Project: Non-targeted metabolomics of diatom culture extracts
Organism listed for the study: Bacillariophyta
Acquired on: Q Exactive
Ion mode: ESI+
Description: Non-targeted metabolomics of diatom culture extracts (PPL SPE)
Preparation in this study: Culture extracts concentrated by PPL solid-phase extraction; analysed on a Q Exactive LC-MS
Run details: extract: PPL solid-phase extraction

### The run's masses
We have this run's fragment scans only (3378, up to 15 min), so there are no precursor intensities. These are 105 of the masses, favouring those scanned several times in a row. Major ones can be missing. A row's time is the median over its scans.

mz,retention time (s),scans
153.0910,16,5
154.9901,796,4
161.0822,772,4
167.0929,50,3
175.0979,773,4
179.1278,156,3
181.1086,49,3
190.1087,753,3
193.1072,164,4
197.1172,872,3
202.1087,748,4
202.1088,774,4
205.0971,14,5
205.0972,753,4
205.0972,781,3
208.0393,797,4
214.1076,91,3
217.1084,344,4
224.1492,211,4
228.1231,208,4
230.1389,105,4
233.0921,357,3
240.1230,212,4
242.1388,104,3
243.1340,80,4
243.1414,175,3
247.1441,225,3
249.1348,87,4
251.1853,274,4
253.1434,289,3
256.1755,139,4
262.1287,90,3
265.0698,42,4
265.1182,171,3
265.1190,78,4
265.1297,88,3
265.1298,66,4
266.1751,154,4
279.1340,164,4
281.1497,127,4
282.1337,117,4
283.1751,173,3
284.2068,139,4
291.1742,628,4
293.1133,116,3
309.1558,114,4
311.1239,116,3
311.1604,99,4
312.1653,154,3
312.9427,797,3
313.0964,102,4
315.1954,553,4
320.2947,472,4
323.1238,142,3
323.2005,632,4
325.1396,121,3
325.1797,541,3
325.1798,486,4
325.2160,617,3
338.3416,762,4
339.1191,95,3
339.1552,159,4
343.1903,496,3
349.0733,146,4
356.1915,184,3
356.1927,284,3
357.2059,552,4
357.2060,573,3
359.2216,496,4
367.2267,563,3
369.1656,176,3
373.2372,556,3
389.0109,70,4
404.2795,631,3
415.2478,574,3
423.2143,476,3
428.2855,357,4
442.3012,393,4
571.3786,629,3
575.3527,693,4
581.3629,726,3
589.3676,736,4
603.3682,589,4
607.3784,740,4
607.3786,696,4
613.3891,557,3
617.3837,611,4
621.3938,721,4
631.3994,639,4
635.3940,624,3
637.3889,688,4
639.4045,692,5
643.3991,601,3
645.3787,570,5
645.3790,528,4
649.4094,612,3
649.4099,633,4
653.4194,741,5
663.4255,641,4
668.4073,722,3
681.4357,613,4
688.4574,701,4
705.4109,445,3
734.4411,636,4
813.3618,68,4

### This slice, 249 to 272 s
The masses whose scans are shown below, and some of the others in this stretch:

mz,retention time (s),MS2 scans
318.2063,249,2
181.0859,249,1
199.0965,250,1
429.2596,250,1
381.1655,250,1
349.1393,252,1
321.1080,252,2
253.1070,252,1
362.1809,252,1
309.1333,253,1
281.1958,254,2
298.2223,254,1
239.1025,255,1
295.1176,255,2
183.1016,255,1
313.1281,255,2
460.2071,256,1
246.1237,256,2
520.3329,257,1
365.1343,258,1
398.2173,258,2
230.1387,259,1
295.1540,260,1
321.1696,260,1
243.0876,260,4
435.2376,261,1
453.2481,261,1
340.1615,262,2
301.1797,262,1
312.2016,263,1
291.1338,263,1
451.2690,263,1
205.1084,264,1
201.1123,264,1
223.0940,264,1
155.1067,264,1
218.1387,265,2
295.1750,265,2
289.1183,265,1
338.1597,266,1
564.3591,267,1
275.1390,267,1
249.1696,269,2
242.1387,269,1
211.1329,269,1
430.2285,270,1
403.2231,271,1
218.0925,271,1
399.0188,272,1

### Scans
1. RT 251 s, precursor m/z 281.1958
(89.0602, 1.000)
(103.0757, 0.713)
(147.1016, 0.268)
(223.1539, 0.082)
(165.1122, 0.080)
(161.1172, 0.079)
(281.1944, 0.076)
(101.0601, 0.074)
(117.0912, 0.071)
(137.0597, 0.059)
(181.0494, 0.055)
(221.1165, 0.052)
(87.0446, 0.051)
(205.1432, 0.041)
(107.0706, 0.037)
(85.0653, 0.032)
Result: C13H29O6+; most likely C13H28O6 as [M+H]+. No structure assigned. (p = 0.97).
Fragment ions:
87.0446 C4H7O2+
89.0602 C4H9O2+
101.0601 C5H9O2+
103.0757 C5H11O2+
117.0912 C6H13O2+
137.0597 C8H9O2+
147.1016 C7H15O3+
161.1172 C8H17O3+
165.1122 C7H17O4+
205.1432 C10H21O4+ (C3H8O2 lost)
223.1539 C10H23O5+ (C3H6O lost)
281.1944 C13H29O6+ precursor

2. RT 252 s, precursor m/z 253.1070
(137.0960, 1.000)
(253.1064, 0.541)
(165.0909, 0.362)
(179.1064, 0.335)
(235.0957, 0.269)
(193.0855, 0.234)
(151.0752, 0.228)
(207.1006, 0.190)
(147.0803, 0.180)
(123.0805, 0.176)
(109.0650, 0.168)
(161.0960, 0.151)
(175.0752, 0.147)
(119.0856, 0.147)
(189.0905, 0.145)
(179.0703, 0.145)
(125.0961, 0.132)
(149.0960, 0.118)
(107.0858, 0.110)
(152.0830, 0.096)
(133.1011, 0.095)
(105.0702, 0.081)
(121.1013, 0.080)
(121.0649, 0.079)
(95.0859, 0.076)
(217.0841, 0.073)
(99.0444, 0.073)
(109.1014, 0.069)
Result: The ion is C13H17O5+. (p = 1.00).
Fragment ions:
95.0859 C7H11+
99.0444 C5H7O2+
105.0702 C8H9+
107.0858 C8H11+
109.0650 C7H9O+
109.1014 C8H13+
119.0856 C9H11+
121.0649 C8H9O+
125.0961 C8H13O+
137.0960 C9H13O+
147.0803 C10H11O+
151.0752 C9H11O2+
161.0960 C11H13O+ (C2H4O4 lost)
165.0909 C10H13O2+ (C3H4O3 lost)
175.0752 C11H11O2+ (C2H6O3 lost)
179.0703 C10H11O3+ (C3H6O2 lost)
179.1064 C11H15O2+ (C2H2O3 lost)
189.0905 C12H13O2+ (CH2O2 + H2O lost)
193.0855 C11H13O3+ (C2H4O2 lost)
235.0957 C13H15O4+ (H2O lost)
253.1064 C13H17O5+ precursor

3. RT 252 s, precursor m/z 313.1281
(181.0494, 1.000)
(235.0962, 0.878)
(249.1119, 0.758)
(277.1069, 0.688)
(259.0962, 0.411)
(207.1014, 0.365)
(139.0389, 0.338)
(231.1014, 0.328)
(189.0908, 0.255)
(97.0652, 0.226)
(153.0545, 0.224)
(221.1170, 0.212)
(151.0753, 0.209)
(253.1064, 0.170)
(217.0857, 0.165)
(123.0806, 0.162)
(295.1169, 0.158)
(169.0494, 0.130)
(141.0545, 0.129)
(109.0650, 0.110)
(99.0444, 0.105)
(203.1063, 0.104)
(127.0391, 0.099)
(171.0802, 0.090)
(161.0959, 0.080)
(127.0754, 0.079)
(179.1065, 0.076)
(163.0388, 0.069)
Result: C15H21O7+; most likely C15H20O7 as [M+H]+. No structure assigned. (p = 0.95).
Fragment ions:
97.0652 C6H9O+
99.0444 C5H7O2+
109.0650 C7H9O+
127.0391 C6H7O3+
127.0754 C7H11O2+
139.0389 C7H7O3+
141.0545 C7H9O3+
151.0753 C9H11O2+
153.0545 C8H9O3+
161.0959 C11H13O+
163.0388 C9H7O3+
169.0494 C8H9O4+
171.0802 C12H11O+
179.1065 C11H15O2+
181.0494 C9H9O4+
189.0908 C12H13O2+
203.1063 C13H15O2+
207.1014 C12H15O3+
217.0857 C13H13O3+
221.1170 C13H17O3+ (C2H4O4 lost)
231.1014 C14H15O3+
235.0962 C13H15O4+ (C2H6O3 lost)
249.1119 C14H17O4+ (CH2O2 + H2O lost)
253.1064 C13H17O5+ (C2H4O2 lost)
259.0962 C15H15O4+ (3 H2O lost)
277.1069 C15H17O5+ (2 H2O lost)
295.1169 C15H19O6+ (H2O lost)

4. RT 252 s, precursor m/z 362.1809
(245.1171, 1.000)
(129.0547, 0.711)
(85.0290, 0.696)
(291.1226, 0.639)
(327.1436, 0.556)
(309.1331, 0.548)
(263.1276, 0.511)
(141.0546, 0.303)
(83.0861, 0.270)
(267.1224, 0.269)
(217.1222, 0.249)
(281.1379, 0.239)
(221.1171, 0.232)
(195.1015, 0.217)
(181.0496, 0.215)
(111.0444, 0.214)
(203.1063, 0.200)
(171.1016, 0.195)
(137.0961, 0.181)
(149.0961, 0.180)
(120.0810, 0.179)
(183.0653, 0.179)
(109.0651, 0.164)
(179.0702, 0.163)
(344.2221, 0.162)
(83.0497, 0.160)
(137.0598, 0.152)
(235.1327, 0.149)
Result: C16H28NO8+; most likely C16H24O8 as [M+NH4]+. No structure assigned. (p = 0.96).
Fragment ions:
83.0497 C5H7O+
83.0861 C6H11+
85.0290 C4H5O2+
109.0651 C7H9O+
111.0444 C6H7O2+
129.0547 C6H9O3+
137.0598 C8H9O2+
137.0961 C9H13O+
141.0546 C7H9O3+
171.1016 C9H15O3+
179.0702 C10H11O3+
181.0496 C9H9O4+
183.0653 C9H11O4+
195.1015 C11H15O3+
203.1063 C13H15O2+
217.1222 C14H17O2+
221.1171 C13H17O3+
235.1327 C14H19O3+
245.1171 C15H17O3+
263.1276 C15H19O4+
267.1224 C14H19O5+
281.1379 C15H21O5+
291.1226 C16H19O5+
309.1331 C16H21O6+ (2 H2O + NH3 lost)
327.1436 C16H23O7+ (H2O + NH3 lost)

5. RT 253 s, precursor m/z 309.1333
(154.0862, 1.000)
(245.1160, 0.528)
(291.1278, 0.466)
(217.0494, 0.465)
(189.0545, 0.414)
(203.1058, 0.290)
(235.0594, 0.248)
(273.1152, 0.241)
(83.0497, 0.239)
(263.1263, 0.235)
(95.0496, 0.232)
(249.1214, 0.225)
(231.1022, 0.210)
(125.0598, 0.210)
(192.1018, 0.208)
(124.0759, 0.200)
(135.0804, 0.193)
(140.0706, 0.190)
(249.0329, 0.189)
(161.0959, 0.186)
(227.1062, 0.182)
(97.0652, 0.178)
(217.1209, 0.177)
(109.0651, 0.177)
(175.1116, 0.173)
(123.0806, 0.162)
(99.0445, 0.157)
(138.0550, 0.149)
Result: Comes out with scan 4, and the two masses fit one molecule, C16H24O8, as [M+NH4]+ there and [M+H-2H2O]+ here. Without that clue: By mass alone: 161.0959 C11H13O+, 154.0862 C8H12NO2+, 140.0706 C7H10NO2+, 138.0550 C7H8NO2+, 125.0598 C7H9O2+, 124.0759 C7H10NO+, 109.0651 C7H9O+, 99.0445 C5H7O2+, 97.0652 C6H9O+, 95.0496 C6H7O+, 83.0497 C5H7O+. No confident formula. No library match.

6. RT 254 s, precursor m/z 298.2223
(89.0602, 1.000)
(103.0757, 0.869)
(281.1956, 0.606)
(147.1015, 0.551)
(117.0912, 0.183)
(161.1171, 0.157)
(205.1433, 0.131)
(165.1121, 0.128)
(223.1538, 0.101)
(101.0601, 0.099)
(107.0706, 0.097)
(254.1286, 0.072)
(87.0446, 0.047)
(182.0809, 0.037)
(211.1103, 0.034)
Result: Comes out with scan 1, and the two masses fit one molecule, C13H28O6, as [M+H]+ there and [M+NH4]+ here. That would make the ion C13H32NO6+.
Ranked candidates for C13H28O6 [M+NH4]+:
OCCCOCCCOCCCOCCOCCO (in silico): 9%
OCCCOCC(COCCCO)COCCCO: 3%
COCCOCCCOCCOCCOCCOC (in silico): 3%
OCCCOCCCOCCOCCOCCCO (in silico): 3%
other: 82%
Fragment ions:
87.0446 C4H7O2+
89.0602 C4H9O2+
101.0601 C5H9O2+
103.0757 C5H11O2+
107.0706 C4H11O3+
117.0912 C6H13O2+
147.1015 C7H15O3+
161.1171 C8H17O3+
165.1121 C7H17O4+
205.1433 C10H21O4+
223.1538 C10H23O5+ (C3H9NO lost)
281.1956 C13H29O6+ (NH3 lost)

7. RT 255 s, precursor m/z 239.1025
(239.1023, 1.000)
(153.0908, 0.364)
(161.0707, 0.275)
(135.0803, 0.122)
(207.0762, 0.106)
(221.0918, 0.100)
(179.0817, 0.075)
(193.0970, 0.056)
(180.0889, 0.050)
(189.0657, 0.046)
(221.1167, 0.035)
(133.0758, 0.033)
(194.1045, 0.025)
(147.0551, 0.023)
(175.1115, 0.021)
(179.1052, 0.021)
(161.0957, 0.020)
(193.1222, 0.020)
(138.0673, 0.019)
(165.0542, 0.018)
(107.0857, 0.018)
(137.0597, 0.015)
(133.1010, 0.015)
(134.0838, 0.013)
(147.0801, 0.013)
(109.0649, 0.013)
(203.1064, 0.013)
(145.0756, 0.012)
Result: C11H15N2O4+; most likely C11H14N2O4 as [M+H]+. No structure assigned. (p = 0.93).
Ranked candidates for C11H14N2O4 [M+H]+:
3-[5-(3-methoxy-3-oxopropyl)pyrazin-2-yl]propanoic acid, COC(=O)CCc1cnc(CCC(=O)O)cn1: 17%
other: 83%
Fragment ions:
107.0857 C8H11+
133.0758 C8H9N2+
137.0597 C8H9O2+
147.0551 C8H7N2O+ (C3H8O3 lost)
153.0908 C9H13O2+ (C2H2N2O2 lost)
161.0707 C9H9N2O+ (C2H6O3 lost)
165.0542 C9H9O3+ (C2H6N2O lost)
179.0817 C9H11N2O2+ (C2H4O2 lost)
180.0889 C9H12N2O2+•
189.0657 C10H9N2O2+
193.0970 C10H13N2O2+ (CH2O2 lost)
207.0762 C10H11N2O3+ (CH4O lost)
221.0918 C11H13N2O3+ (H2O lost)
239.1023 C11H15N2O4+ precursor

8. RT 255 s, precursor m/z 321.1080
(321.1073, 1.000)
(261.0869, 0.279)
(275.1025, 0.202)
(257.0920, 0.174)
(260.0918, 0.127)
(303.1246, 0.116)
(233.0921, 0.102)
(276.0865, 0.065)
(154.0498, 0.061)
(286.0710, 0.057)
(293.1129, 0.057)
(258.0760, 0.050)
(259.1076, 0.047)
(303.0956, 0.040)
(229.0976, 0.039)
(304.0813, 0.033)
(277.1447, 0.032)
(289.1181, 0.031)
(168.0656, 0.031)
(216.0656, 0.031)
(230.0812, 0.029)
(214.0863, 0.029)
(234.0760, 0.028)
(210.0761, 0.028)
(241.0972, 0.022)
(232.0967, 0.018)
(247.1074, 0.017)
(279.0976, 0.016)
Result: The ion is C15H17N2O6+. (p = 0.98).
Fragment ions:
154.0498 C7H8NO3+
168.0656 C8H10NO3+
210.0761 C10H12NO4+
214.0863 C13H12NO2+
216.0656 C12H10NO3+
229.0976 C13H13N2O2+ (C2H4O4 lost)
230.0812 C13H12NO3+ (C2H5NO3 lost)
232.0967 C13H14NO3+ (C2H3NO3 lost)
233.0921 C12H13N2O3+ (C3H4O3 lost)
234.0760 C12H12NO4+ (C3H5NO2 lost)
241.0972 C14H13N2O2+ (CH4O4 lost)
247.1074 C13H15N2O3+ (C2H2O3 lost)
257.0920 C14H13N2O3+ (CH2O2 + H2O lost)
258.0760 C14H12NO4+ (CH5NO2 lost)
259.1076 C14H15N2O3+ (CH2O3 lost)
260.0918 C14H14NO4+ (CH3NO2 lost)
261.0869 C13H13N2O4+ (C2H4O2 lost)
275.1025 C14H15N2O4+ (CH2O2 lost)
276.0865 C14H14NO5+ (CH3NO lost)
279.0976 C13H15N2O5+ (C2H2O lost)
286.0710 C15H12NO5+ (H2O + NH3 lost)
293.1129 C14H17N2O5+ (CO lost)
304.0813 C15H14NO6+ (NH3 lost)
321.1073 C15H17N2O6+ precursor

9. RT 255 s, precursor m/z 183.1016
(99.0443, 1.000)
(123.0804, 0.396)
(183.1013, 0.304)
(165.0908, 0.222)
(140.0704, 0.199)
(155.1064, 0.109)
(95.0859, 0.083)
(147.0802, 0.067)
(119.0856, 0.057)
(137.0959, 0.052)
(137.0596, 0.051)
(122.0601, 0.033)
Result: The ion is C10H15O3+. (p = 1.00).
Fragment ions:
95.0859 C7H11+ (C3H4O3 lost)
99.0443 C5H7O2+ (C5H8O lost)
119.0856 C9H11+ (CH2O2 + H2O lost)
137.0596 C8H9O2+ (C2H6O lost)
137.0959 C9H13O+ (CH2O2 lost)
147.0802 C10H11O+ (2 H2O lost)
155.1064 C9H15O2+ (CO lost)
165.0908 C10H13O2+ (H2O lost)
183.1013 C10H15O3+ precursor

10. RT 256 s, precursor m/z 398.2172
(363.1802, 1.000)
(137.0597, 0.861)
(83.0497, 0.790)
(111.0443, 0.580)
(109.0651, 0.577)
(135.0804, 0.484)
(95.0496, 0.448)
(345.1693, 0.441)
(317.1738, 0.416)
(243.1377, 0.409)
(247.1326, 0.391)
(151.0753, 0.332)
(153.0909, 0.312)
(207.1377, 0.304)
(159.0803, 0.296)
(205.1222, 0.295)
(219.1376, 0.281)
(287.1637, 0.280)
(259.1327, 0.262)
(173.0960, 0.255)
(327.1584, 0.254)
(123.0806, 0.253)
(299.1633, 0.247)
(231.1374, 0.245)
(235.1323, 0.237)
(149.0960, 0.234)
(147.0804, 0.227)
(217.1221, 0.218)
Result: C20H32NO7+; most likely C20H28O7 as [M+NH4]+. No structure assigned. (p = 0.99).
Fragment ions:
83.0497 C5H7O+
95.0496 C6H7O+
109.0651 C7H9O+
111.0443 C6H7O2+
137.0597 C8H9O2+
147.0804 C10H11O+
151.0753 C9H11O2+
153.0909 C9H13O2+
159.0803 C11H11O+
173.0960 C12H13O+
205.1222 C13H17O2+
207.1377 C13H19O2+
217.1221 C14H17O2+
219.1376 C14H19O2+
231.1374 C15H19O2+
235.1323 C14H19O3+
247.1326 C15H19O3+
287.1637 C18H23O3+
327.1584 C20H23O4+
345.1693 C20H25O5+ (2 H2O + NH3 lost)
363.1802 C20H27O6+ (H2O + NH3 lost)

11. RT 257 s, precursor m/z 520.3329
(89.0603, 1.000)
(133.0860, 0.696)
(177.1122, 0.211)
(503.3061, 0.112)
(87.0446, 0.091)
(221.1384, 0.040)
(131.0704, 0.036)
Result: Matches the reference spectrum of undecaethylene glycol. Formula C22H46O12, ion [M+NH4]+, structure OCCOCCOCCOCCOCCOCCOCCOCCOCCOCCOCCO.
Fragment ions:
87.0446 C4H7O2+
89.0603 C4H9O2+ (*CCOCCO)
131.0704 C6H11O3+
177.1122 C8H17O4+ (*CCOCCOCCOCCO)
221.1384 C10H21O5+ (*CCOCCOCCOCCOCCO)
503.3061 C22H47O12+ (NH3 lost)

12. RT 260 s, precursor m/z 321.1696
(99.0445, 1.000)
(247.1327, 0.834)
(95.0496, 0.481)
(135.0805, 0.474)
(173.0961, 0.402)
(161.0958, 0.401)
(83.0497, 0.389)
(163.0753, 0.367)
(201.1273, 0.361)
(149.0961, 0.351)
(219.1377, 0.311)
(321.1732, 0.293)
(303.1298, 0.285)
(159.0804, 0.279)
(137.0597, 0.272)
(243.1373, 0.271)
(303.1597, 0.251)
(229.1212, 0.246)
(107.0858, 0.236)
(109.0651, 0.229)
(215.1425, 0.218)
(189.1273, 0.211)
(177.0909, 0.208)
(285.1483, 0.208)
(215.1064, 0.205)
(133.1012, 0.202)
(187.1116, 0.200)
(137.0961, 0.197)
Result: C18H25O5+; most likely C18H24O5 as [M+H]+. No structure assigned. (p = 0.84).
Fragment ions:
83.0497 C5H7O+
95.0496 C6H7O+
99.0445 C5H7O2+
107.0858 C8H11+
109.0651 C7H9O+
137.0597 C8H9O2+
137.0961 C9H13O+
159.0804 C11H11O+
161.0958 C11H13O+
163.0753 C10H11O2+
173.0961 C12H13O+
177.0909 C11H13O2+
187.1116 C13H15O+
189.1273 C13H17O+
201.1273 C14H17O+
215.1064 C14H15O2+
215.1425 C15H19O+
219.1377 C14H19O2+
243.1373 C16H19O2+ (C2H6O3 lost)
247.1327 C15H19O3+ (C3H6O2 lost)
285.1483 C18H21O3+ (2 H2O lost)
303.1597 C18H23O4+ (H2O lost)
321.1732 C18H25O5+ precursor

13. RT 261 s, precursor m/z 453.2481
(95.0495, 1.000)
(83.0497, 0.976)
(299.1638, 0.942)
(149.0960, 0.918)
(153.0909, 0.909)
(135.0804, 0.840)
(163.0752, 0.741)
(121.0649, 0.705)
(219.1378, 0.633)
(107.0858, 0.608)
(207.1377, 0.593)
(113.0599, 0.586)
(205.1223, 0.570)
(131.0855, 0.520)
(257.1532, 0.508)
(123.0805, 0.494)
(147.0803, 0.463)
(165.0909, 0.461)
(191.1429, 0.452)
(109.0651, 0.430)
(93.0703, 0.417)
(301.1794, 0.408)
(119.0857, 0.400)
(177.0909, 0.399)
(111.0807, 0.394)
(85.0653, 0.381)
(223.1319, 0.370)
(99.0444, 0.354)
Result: Best ion formula, uncertain: C24H37O8+. (p = 0.82).
Fragment ions:
83.0497 C5H7O+
85.0653 C5H9O+
93.0703 C7H9+
95.0495 C6H7O+
99.0444 C5H7O2+
107.0858 C8H11+
109.0651 C7H9O+
111.0807 C7H11O+
113.0599 C6H9O2+
119.0857 C9H11+
121.0649 C8H9O+
131.0855 C10H11+
147.0803 C10H11O+
153.0909 C9H13O2+
163.0752 C10H11O2+
165.0909 C10H13O2+
177.0909 C11H13O2+
191.1429 C13H19O+
205.1223 C13H17O2+
207.1377 C13H19O2+
219.1378 C14H19O2+
257.1532 C17H21O2+
301.1794 C19H25O3+

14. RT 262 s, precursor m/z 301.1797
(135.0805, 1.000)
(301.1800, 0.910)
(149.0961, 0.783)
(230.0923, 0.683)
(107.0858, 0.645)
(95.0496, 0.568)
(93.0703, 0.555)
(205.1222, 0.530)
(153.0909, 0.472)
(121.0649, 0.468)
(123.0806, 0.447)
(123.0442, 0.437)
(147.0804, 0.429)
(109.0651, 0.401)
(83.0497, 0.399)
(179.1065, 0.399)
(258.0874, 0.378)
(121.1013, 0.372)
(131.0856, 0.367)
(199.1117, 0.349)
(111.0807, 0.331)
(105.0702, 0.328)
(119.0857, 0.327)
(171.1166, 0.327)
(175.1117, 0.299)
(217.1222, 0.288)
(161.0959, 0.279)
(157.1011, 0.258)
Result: The ion is C19H25O3+. (p = 1.00).
Fragment ions:
83.0497 C5H7O+
93.0703 C7H9+
95.0496 C6H7O+
105.0702 C8H9+
107.0858 C8H11+
109.0651 C7H9O+
111.0807 C7H11O+
119.0857 C9H11+
121.0649 C8H9O+
123.0442 C7H7O2+
131.0856 C10H11+
147.0804 C10H11O+
153.0909 C9H13O2+
157.1011 C12H13+
161.0959 C11H13O+
171.1166 C13H15+
175.1117 C12H15O+
179.1065 C11H15O2+
199.1117 C14H15O+
205.1222 C13H17O2+ (C6H8O lost)
217.1222 C14H17O2+ (C5H8O lost)
301.1800 C19H25O3+ precursor

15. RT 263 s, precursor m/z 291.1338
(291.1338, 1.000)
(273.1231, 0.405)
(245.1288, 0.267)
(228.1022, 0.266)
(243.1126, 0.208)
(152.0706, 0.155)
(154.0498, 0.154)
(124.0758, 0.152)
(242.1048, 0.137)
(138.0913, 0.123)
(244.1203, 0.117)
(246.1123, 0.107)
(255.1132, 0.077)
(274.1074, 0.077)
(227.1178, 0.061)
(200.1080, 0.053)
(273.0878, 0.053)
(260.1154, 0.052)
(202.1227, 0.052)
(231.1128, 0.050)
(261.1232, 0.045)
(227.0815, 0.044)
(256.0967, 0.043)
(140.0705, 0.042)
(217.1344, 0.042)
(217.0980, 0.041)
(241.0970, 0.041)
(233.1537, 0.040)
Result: C15H19N2O4+; most likely C15H18N2O4 as [M+H]+. No structure assigned. (p = 0.79).
Fragment ions:
124.0758 C7H10NO+
138.0913 C8H12NO+
140.0705 C7H10NO2+
152.0706 C8H10NO2+
154.0498 C7H8NO3+
200.1080 C13H14NO+ (C2H5NO3 lost)
202.1227 C13H16NO+ (C2H3NO3 lost)
217.0980 C12H13N2O2+ (C3H6O2 lost)
217.1344 C13H17N2O+ (C2H2O3 lost)
227.0815 C13H11N2O2+
227.1178 C14H15N2O+ (CH2O2 + H2O lost)
228.1022 C14H14NO2+ (CH5NO2 lost)
231.1128 C13H15N2O2+ (C2H4O2 lost)
241.0970 C14H13N2O2+
242.1048 C14H14N2O2+•
243.1126 C14H15N2O2+ (CH4O2 lost)
244.1203 C14H16N2O2+•
245.1288 C14H17N2O2+ (CH2O2 lost)
246.1123 C14H16NO3+ (CH3NO lost)
255.1132 C15H15N2O2+ (2 H2O lost)
256.0967 C15H14NO3+ (H2O + NH3 lost)
260.1154 C14H16N2O3+•
261.1232 C14H17N2O3+ (CH2O lost)
273.1231 C15H17N2O3+ (H2O lost)
274.1074 C15H16NO4+ (NH3 lost)
291.1338 C15H19N2O4+ precursor

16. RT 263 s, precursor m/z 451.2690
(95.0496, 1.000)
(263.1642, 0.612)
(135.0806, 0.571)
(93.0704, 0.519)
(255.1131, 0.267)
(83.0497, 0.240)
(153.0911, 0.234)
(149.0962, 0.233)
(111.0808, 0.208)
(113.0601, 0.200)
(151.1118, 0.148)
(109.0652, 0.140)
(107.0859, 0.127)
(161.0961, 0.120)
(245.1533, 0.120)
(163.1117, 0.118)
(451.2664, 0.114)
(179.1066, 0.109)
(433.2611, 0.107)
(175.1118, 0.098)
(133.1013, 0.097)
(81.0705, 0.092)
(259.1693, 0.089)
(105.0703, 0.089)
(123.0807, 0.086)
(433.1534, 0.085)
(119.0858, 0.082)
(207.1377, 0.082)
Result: The ion is C25H39O7+. (p = 0.97).
Fragment ions:
81.0705 C6H9+
83.0497 C5H7O+
93.0704 C7H9+
95.0496 C6H7O+
105.0703 C8H9+
107.0859 C8H11+
109.0652 C7H9O+
111.0808 C7H11O+
113.0601 C6H9O2+
119.0858 C9H11+
151.1118 C10H15O+
153.0911 C9H13O2+
161.0961 C11H13O+
163.1117 C11H15O+
175.1118 C12H15O+
179.1066 C11H15O2+
207.1377 C13H19O2+
245.1533 C16H21O2+
259.1693 C17H23O2+
263.1642 C16H23O3+
451.2664 C25H39O7+ precursor

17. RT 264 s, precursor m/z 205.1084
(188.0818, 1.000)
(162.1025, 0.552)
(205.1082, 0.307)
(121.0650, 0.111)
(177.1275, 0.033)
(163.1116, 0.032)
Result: The ion is C10H13N4O+. (p = 1.00). Likely class: Benzimidazoles.
Fragment ions:
121.0650 C8H9O+ (C2H4N4 lost)
162.1025 C9H12N3+ (HNCO lost)
188.0818 C10H10N3O+ (NH3 lost)
205.1082 C10H13N4O+ precursor

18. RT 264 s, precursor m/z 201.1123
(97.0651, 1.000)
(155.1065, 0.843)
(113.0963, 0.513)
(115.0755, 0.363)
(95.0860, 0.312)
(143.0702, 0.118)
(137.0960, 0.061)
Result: The ion is C10H17O4+. Possibly formed in the source. (p = 0.99).
Fragment ions:
95.0860 C7H11+
97.0651 C6H9O+
113.0963 C7H13O+ (C3H4O3 lost)
115.0755 C6H11O2+ (C4H6O2 lost)
137.0960 C9H13O+ (CH2O2 + H2O lost)
143.0702 C7H11O3+ (C3H6O lost)
155.1065 C9H15O2+ (CH2O2 lost)

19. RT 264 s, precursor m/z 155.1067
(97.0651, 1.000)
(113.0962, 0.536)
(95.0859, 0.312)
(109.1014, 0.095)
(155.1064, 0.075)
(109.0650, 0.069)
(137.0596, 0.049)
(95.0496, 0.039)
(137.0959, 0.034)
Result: The ion is C9H15O2+. (p = 1.00).
Fragment ions:
95.0859 C7H11+ (C2H4O2 lost)
97.0651 C6H9O+ (C3H6O lost)
109.0650 C7H9O+ (C2H6O lost)
109.1014 C8H13+ (CH2O2 lost)
113.0962 C7H13O+ (C2H2O lost)
155.1064 C9H15O2+ precursor

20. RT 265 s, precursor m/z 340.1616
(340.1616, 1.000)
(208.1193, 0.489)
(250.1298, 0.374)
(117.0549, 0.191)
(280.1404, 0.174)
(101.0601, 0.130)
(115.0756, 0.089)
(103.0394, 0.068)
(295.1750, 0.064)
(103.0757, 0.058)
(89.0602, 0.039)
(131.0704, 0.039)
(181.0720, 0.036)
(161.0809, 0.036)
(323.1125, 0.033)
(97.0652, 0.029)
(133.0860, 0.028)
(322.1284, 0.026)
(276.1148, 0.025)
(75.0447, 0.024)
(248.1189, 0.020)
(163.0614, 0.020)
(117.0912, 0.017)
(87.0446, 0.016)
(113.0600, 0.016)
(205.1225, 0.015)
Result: Best ion formula, uncertain: C14H22N5O5+. (p = 0.57).
Ranked candidates for C14H21N5O5 [M+H]+:
OCCCCNc1ncnc2c1ncn2C1OC(CO)C(O)C1O: 7%
CCN(CCO)c1ncnc2c1ncn2C1OC(CO)C(O)C1O: 6%
other: 87%
Fragment ions:
75.0447 C3H7O2+
89.0602 C4H9O2+
97.0652 C6H9O+
101.0601 C5H9O2+
103.0394 C4H7O3+
103.0757 C5H11O2+
115.0756 C6H11O2+
117.0549 C5H9O3+
131.0704 C6H11O3+
161.0809 C7H13O4+
163.0614 C7H7N4O+
181.0720 C7H9N4O2+
208.1193 C9H14N5O+
250.1298 C11H16N5O2+ (C3H6O3 lost)
280.1404 C12H18N5O3+ (C2H4O2 lost)
340.1616 C14H22N5O5+ precursor

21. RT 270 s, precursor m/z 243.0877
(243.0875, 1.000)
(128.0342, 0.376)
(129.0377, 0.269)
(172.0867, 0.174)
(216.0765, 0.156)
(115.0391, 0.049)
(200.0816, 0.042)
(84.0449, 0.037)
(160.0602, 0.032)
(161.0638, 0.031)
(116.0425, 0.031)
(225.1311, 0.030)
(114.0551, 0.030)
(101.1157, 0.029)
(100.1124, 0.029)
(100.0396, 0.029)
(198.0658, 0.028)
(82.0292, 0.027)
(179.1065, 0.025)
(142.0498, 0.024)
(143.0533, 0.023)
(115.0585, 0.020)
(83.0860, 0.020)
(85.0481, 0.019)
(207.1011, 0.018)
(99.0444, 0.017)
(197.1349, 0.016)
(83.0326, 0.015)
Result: Best ion formula, uncertain: C12H11N4O2+.

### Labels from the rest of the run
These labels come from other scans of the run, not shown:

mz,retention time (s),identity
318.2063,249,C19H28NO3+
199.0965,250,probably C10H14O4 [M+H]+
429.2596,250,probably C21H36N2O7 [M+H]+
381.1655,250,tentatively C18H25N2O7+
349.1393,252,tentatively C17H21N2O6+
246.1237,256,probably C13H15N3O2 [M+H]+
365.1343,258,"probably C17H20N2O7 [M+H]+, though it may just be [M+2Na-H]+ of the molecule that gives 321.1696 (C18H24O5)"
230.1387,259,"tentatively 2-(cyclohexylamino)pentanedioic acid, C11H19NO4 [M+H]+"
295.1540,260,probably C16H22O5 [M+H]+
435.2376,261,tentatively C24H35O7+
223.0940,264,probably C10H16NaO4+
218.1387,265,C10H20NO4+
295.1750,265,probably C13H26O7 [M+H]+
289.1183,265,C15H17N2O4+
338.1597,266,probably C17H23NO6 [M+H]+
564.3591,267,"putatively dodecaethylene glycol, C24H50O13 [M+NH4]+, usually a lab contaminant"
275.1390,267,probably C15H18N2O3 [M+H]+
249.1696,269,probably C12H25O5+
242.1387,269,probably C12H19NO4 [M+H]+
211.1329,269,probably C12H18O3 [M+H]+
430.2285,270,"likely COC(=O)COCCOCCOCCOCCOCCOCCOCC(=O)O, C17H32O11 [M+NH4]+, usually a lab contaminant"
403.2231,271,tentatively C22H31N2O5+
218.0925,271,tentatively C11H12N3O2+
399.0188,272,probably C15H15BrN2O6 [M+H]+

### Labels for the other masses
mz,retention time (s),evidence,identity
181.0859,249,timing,probably [M+H-H2O]+ of the molecule that gives 199.0965 (C10H14O4)
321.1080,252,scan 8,C15H17N2O6+
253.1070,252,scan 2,C13H17O5+
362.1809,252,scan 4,probably C16H24O8 [M+NH4]+
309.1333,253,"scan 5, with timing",probably [M+H-2H2O]+ of the molecule that gives 362.1809 (C16H24O8)
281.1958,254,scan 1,probably C13H28O6 [M+H]+
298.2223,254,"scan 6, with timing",probably [M+NH4]+ of the molecule that gives 281.1958 (C13H28O6)
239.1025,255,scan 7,probably C11H14N2O4 [M+H]+
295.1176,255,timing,probably [M+H-H2O]+ of the molecule that gives 313.1281 (C15H20O7)
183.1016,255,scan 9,C10H15O3+
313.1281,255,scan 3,probably C15H20O7 [M+H]+
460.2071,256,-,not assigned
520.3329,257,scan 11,"putatively undecaethylene glycol, C22H46O12 [M+NH4]+, usually a lab contaminant"
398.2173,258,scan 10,probably C20H28O7 [M+NH4]+
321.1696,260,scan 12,probably C18H24O5 [M+H]+
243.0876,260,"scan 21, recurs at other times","tentatively C12H11N4O2+ (perhaps background, or a peak's tail)"
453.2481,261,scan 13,tentatively C24H37O8+
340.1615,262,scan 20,tentatively C14H22N5O5+
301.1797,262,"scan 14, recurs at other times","C19H25O3+ (perhaps background, or a peak's tail)"
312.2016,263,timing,probably [M+NH4]+ of the molecule that gives 295.1750 (C13H26O7)
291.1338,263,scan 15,probably C15H18N2O4 [M+H]+
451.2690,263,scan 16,C25H39O7+
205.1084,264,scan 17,C10H13N4O+
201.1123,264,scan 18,C10H17O4+
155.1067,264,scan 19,C9H15O2+

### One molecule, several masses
- At 250 s, 2 masses probably come from one molecule, C10H14O4: 199.0965 [M+H]+ and 181.0859 [M+H-H2O]+.
- At 252 s, 2 masses probably come from one molecule, C16H24O8: 362.1809 [M+NH4]+ and 309.1333 [M+H-2H2O]+.
- At 254 s, 2 masses probably come from one molecule, C13H28O6: 281.1958 [M+H]+ and 298.2223 [M+NH4]+.
- At 255 s, 2 masses probably come from one molecule, C15H20O7: 313.1281 [M+H]+ and 295.1176 [M+H-H2O]+.
- At 265 s, 2 masses probably come from one molecule, C13H26O7: 295.1750 [M+H]+ and 312.2016 [M+NH4]+.